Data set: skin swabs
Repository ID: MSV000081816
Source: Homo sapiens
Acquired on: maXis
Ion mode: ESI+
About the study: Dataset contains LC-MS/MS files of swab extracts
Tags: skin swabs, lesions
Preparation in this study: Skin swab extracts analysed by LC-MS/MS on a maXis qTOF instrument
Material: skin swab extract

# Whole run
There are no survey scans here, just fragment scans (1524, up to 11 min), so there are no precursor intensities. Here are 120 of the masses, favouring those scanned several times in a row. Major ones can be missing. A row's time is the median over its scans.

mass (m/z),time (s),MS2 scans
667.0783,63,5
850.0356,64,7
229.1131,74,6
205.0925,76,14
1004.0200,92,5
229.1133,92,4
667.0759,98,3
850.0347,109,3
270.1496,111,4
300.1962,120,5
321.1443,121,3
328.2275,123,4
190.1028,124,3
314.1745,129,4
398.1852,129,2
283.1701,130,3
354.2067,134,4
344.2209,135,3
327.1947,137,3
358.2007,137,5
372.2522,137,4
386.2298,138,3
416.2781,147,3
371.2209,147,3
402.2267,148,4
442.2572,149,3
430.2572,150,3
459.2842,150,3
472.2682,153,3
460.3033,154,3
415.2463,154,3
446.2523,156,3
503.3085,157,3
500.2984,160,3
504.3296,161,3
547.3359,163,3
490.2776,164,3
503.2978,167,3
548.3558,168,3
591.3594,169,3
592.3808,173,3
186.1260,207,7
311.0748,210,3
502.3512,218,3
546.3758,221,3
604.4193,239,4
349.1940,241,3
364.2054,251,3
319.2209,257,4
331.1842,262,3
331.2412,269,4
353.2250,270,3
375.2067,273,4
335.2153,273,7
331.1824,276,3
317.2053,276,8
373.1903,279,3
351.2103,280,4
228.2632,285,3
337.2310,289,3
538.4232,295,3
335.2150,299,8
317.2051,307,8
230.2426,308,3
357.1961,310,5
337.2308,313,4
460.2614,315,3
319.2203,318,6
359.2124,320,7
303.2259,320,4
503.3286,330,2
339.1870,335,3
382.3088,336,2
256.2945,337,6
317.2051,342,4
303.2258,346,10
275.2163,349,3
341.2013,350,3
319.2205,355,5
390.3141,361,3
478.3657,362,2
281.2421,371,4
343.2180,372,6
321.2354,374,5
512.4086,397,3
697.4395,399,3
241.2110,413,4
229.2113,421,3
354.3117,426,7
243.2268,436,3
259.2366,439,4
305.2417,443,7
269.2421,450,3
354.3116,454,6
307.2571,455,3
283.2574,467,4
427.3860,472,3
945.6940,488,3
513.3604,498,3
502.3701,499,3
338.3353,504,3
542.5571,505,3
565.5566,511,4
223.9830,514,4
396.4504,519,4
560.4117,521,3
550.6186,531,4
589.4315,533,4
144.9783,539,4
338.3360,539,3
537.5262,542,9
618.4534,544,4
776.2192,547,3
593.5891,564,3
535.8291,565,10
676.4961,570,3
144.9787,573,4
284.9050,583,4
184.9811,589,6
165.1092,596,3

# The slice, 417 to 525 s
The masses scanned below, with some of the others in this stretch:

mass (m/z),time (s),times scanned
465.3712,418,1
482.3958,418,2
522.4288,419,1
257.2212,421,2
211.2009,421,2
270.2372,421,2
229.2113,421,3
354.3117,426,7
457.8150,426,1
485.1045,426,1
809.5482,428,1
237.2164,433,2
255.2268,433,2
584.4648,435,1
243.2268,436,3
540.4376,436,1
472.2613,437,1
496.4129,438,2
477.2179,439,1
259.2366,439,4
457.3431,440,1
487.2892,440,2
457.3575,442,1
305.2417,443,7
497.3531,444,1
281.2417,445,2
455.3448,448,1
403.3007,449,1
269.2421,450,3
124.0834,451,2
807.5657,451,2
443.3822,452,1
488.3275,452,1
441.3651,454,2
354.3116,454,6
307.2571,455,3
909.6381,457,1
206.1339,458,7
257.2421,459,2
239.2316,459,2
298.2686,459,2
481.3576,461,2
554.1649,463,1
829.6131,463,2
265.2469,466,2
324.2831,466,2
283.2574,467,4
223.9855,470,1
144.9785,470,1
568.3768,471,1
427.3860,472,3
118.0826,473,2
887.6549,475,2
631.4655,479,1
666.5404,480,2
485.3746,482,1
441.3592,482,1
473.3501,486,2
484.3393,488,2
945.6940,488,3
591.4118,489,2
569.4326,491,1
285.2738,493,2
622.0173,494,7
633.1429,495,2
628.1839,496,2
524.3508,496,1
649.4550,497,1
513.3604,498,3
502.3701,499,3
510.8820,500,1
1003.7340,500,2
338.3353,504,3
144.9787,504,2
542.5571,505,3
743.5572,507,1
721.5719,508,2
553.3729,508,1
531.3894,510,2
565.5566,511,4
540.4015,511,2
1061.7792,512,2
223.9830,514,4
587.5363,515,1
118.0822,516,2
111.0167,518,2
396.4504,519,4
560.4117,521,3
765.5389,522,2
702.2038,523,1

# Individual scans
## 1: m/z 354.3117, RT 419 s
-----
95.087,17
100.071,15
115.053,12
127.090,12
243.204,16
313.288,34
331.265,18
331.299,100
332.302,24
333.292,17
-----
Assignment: Tentative composition C23H41NNa+. This ion alone may not settle the call. Some main peaks are unassigned, so the spectrum may be mixed.

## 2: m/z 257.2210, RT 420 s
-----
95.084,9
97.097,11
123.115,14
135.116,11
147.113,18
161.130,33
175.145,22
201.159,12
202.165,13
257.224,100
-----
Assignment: Precursor loses C4H8 to 201.159.

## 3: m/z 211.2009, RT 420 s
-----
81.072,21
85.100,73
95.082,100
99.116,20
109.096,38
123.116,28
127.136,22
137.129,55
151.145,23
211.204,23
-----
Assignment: No annotation.

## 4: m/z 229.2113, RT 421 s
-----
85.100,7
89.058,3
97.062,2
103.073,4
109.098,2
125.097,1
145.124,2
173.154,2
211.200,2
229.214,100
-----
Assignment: Precursor loses H2O to 211.200.

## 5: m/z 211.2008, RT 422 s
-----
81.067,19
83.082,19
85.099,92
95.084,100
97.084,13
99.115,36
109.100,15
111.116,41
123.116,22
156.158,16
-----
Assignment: No confident match or formula.

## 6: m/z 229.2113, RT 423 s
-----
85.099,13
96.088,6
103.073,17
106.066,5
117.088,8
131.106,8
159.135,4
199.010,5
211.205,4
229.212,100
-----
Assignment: Not annotated.

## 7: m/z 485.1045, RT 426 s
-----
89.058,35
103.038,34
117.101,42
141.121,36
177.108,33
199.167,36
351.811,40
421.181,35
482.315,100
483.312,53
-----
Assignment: Small ions: 117.101 C5H13N2O+, 103.038 C4H7O3+, 89.058 C4H9O2+.

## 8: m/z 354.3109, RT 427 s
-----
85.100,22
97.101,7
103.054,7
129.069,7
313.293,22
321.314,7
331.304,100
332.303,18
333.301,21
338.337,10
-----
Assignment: Small ions: 97.101 C7H13+, 85.100 C6H13+.

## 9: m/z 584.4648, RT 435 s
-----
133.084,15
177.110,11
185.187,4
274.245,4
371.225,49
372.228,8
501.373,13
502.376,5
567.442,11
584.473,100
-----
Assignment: Precursor loses NH3 to 567.442.

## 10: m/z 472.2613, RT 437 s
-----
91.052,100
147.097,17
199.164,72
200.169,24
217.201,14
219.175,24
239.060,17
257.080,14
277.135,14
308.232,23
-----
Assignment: Unassigned.

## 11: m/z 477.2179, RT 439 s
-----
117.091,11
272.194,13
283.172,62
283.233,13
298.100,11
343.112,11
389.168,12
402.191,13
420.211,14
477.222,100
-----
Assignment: Unassigned.

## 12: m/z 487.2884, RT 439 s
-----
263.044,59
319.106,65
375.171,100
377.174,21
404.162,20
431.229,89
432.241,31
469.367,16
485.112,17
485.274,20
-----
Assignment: Precursor loses C4H8 to 431.229.

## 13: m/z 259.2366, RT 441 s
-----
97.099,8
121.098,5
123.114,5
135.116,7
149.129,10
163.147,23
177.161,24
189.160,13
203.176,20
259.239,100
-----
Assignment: Tentative formulas, best first: C14H31N2O2+ 0.10. Precursor loses C4H8 to 203.176.

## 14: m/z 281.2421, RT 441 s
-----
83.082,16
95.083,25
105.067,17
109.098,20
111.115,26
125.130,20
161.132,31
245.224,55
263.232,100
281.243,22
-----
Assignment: Precursor loses H2O to 263.232.

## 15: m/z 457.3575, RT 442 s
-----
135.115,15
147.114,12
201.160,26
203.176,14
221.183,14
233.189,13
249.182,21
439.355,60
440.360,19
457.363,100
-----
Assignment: Tentative composition C30H47O3+. The selected precursor is its M+2 isotope peak.

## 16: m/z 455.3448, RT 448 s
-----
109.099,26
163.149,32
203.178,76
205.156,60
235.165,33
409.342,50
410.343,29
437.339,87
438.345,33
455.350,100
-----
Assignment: Tentative formulas, best first: C25H47N2O5+ 0.24. Precursor loses CH2O2 to 409.342. Small ions: 163.149 C12H19+.

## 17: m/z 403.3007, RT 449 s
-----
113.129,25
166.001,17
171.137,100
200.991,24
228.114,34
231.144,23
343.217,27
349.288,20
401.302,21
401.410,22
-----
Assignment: Tentative composition C22H43O6+. This scan alone may not settle the call. Some main peaks are unassigned, so the spectrum may be mixed.

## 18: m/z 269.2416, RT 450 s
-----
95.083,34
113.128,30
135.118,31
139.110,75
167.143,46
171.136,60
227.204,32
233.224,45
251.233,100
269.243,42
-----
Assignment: Precursor loses H2O to 251.233.

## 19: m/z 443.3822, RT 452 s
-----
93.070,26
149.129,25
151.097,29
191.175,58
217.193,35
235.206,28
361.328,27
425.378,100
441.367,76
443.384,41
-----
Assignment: Ion formula C30H51O2+; adduct and structure open. This scan alone may not settle the call. Some main peaks are unassigned, so the spectrum may be mixed.

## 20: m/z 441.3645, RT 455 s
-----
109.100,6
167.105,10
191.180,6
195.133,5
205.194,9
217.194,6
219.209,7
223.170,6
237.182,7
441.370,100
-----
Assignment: Tentative formulas, best first: C25H49N2O4+ 0.10.

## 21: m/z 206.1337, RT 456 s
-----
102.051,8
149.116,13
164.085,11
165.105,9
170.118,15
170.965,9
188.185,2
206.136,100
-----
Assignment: Precursor loses C3H6 to 164.085.

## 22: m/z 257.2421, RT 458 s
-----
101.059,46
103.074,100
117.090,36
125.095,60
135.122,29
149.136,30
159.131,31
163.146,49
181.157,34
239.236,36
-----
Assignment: Unknown.

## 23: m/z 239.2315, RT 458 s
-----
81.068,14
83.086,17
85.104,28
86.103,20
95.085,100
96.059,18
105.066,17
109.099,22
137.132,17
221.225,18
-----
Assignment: No annotation.

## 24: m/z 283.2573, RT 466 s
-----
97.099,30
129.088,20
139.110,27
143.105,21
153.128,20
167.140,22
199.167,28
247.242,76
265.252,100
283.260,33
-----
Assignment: Unassigned.

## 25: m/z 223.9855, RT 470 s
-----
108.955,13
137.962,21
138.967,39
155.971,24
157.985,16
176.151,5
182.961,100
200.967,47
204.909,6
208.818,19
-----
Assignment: Likely inorganic or metal-containing ion. This scan alone may not settle the call. Estimated probability 0.64.

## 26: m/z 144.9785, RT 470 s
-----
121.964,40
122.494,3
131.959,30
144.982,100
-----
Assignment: Likely inorganic or metal-containing ion. This scan alone may not settle the call. Estimated probability 0.77.

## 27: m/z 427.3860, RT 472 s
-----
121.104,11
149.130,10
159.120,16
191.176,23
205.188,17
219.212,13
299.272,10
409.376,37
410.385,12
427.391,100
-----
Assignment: Precursor loses H2O to 409.376.

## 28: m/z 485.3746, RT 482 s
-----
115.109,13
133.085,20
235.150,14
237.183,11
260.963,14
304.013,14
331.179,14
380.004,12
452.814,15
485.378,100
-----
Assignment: Tentative composition C26H54NaO6+. This ion alone may not settle the call.

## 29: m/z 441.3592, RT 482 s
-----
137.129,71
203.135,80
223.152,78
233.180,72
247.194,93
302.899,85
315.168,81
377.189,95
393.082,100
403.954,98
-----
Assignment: Tentative composition C24H50NaO5+. This ion alone may not settle the call.

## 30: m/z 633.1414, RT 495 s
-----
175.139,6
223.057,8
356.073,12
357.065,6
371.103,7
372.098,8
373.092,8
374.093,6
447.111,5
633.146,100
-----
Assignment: Tentative composition C27H30NaO16+. Estimated probability 0.86.

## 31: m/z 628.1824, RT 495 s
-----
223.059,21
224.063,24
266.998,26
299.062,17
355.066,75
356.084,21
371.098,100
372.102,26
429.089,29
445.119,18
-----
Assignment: Tentative formulas, best first: C34H30NO11+ 0.11.

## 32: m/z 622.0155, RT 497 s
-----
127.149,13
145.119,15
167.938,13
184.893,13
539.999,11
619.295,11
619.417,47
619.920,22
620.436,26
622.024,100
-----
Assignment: Small ions: 127.149 C9H19+.

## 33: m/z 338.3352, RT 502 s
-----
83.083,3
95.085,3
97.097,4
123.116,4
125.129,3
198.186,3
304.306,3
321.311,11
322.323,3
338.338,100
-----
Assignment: No annotation.

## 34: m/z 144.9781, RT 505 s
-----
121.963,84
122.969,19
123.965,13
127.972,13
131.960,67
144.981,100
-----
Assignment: Likely inorganic or metal-containing ion. Estimated probability 0.80.

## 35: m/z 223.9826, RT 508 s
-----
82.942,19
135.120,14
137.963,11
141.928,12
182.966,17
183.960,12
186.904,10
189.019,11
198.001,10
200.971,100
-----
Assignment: Likely inorganic or metal-containing ion. This scan alone may not settle the call. Estimated probability 0.76.

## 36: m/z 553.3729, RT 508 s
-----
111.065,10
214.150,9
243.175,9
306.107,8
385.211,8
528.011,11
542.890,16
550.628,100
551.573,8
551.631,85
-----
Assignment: Small ions: 111.065 C4H7N4+.

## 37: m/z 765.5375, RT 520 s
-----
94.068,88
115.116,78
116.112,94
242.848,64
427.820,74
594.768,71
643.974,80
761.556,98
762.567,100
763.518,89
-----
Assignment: Tentative composition C42H79NaO8P+. This ion alone may not settle the call.

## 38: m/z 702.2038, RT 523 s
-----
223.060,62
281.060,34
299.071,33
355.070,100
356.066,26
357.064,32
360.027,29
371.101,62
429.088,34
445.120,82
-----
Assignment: Likely siloxane background ion. This scan alone may not settle the call. Estimated probability 0.88.

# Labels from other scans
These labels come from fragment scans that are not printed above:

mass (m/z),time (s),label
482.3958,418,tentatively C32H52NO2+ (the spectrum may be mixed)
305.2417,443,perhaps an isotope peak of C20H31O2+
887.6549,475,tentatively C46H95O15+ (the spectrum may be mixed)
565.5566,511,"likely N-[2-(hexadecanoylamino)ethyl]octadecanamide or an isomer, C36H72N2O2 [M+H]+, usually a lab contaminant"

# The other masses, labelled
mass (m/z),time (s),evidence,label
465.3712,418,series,"probably a PEG-type polymer or detergent, one of a series with steps of C2H4O"
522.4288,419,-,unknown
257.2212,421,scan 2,unknown
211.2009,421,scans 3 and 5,unknown
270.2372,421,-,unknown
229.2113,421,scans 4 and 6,unknown
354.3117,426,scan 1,tentatively C23H41NNa+ (the spectrum may be mixed)
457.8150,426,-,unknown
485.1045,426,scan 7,unknown
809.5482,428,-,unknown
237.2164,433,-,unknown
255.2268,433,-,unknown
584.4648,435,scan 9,unknown
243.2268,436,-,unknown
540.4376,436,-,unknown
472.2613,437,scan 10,unknown
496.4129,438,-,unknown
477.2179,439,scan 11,unknown
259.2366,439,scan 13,unknown
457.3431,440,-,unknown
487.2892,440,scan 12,unknown
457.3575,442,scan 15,perhaps an isotope peak of C30H47O3+
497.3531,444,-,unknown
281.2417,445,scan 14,unknown
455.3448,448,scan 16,unknown
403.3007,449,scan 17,tentatively C22H43O6+ (the spectrum may be mixed)
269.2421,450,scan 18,unknown
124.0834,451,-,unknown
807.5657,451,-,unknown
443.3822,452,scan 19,probably C30H51O2+ (the spectrum may be mixed)
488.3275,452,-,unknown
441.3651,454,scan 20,unknown
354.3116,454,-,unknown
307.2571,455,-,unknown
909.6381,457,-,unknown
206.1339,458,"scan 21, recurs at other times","unknown (perhaps background, or a peak's tail)"
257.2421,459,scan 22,unknown
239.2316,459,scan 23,unknown
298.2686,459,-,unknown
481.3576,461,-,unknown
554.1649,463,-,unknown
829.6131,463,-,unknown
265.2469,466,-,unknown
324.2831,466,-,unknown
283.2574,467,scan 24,unknown
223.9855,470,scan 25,probably an inorganic or metal-containing ion
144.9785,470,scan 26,probably an inorganic or metal-containing ion
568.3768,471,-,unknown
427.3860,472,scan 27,unknown
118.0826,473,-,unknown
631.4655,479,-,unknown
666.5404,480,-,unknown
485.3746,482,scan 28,tentatively C26H54NaO6+
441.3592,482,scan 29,tentatively C24H50NaO5+
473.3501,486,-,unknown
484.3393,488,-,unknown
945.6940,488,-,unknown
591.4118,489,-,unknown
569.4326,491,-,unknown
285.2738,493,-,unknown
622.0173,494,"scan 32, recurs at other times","unknown (perhaps background, or a peak's tail)"
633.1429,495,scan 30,tentatively C27H30NaO16+
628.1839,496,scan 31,unknown
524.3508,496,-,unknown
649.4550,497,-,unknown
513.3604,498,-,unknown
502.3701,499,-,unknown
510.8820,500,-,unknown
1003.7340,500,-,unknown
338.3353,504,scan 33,unknown
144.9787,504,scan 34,probably an inorganic or metal-containing ion
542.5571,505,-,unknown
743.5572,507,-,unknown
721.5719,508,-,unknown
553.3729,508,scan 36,unknown
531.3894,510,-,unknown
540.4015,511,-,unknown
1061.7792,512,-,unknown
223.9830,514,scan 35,probably an inorganic or metal-containing ion
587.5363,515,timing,"probably [M+Na]+ of the molecule that gives 565.5566 (likely N-[2-(hexadecanoylamino)ethyl]octadecanamide or an isomer), usually a lab contaminant"
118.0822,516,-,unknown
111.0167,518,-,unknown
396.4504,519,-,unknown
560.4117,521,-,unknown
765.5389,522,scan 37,tentatively C42H79NaO8P+
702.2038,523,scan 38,probably a siloxane background ion

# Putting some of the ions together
- At 511 s, 2 masses probably come from one molecule, likely N-[2-(hexadecanoylamino)ethyl]octadecanamide or an isomer (C36H72N2O2), usually a lab contaminant: 565.5566 [M+H]+ and 587.5363 [M+Na]+.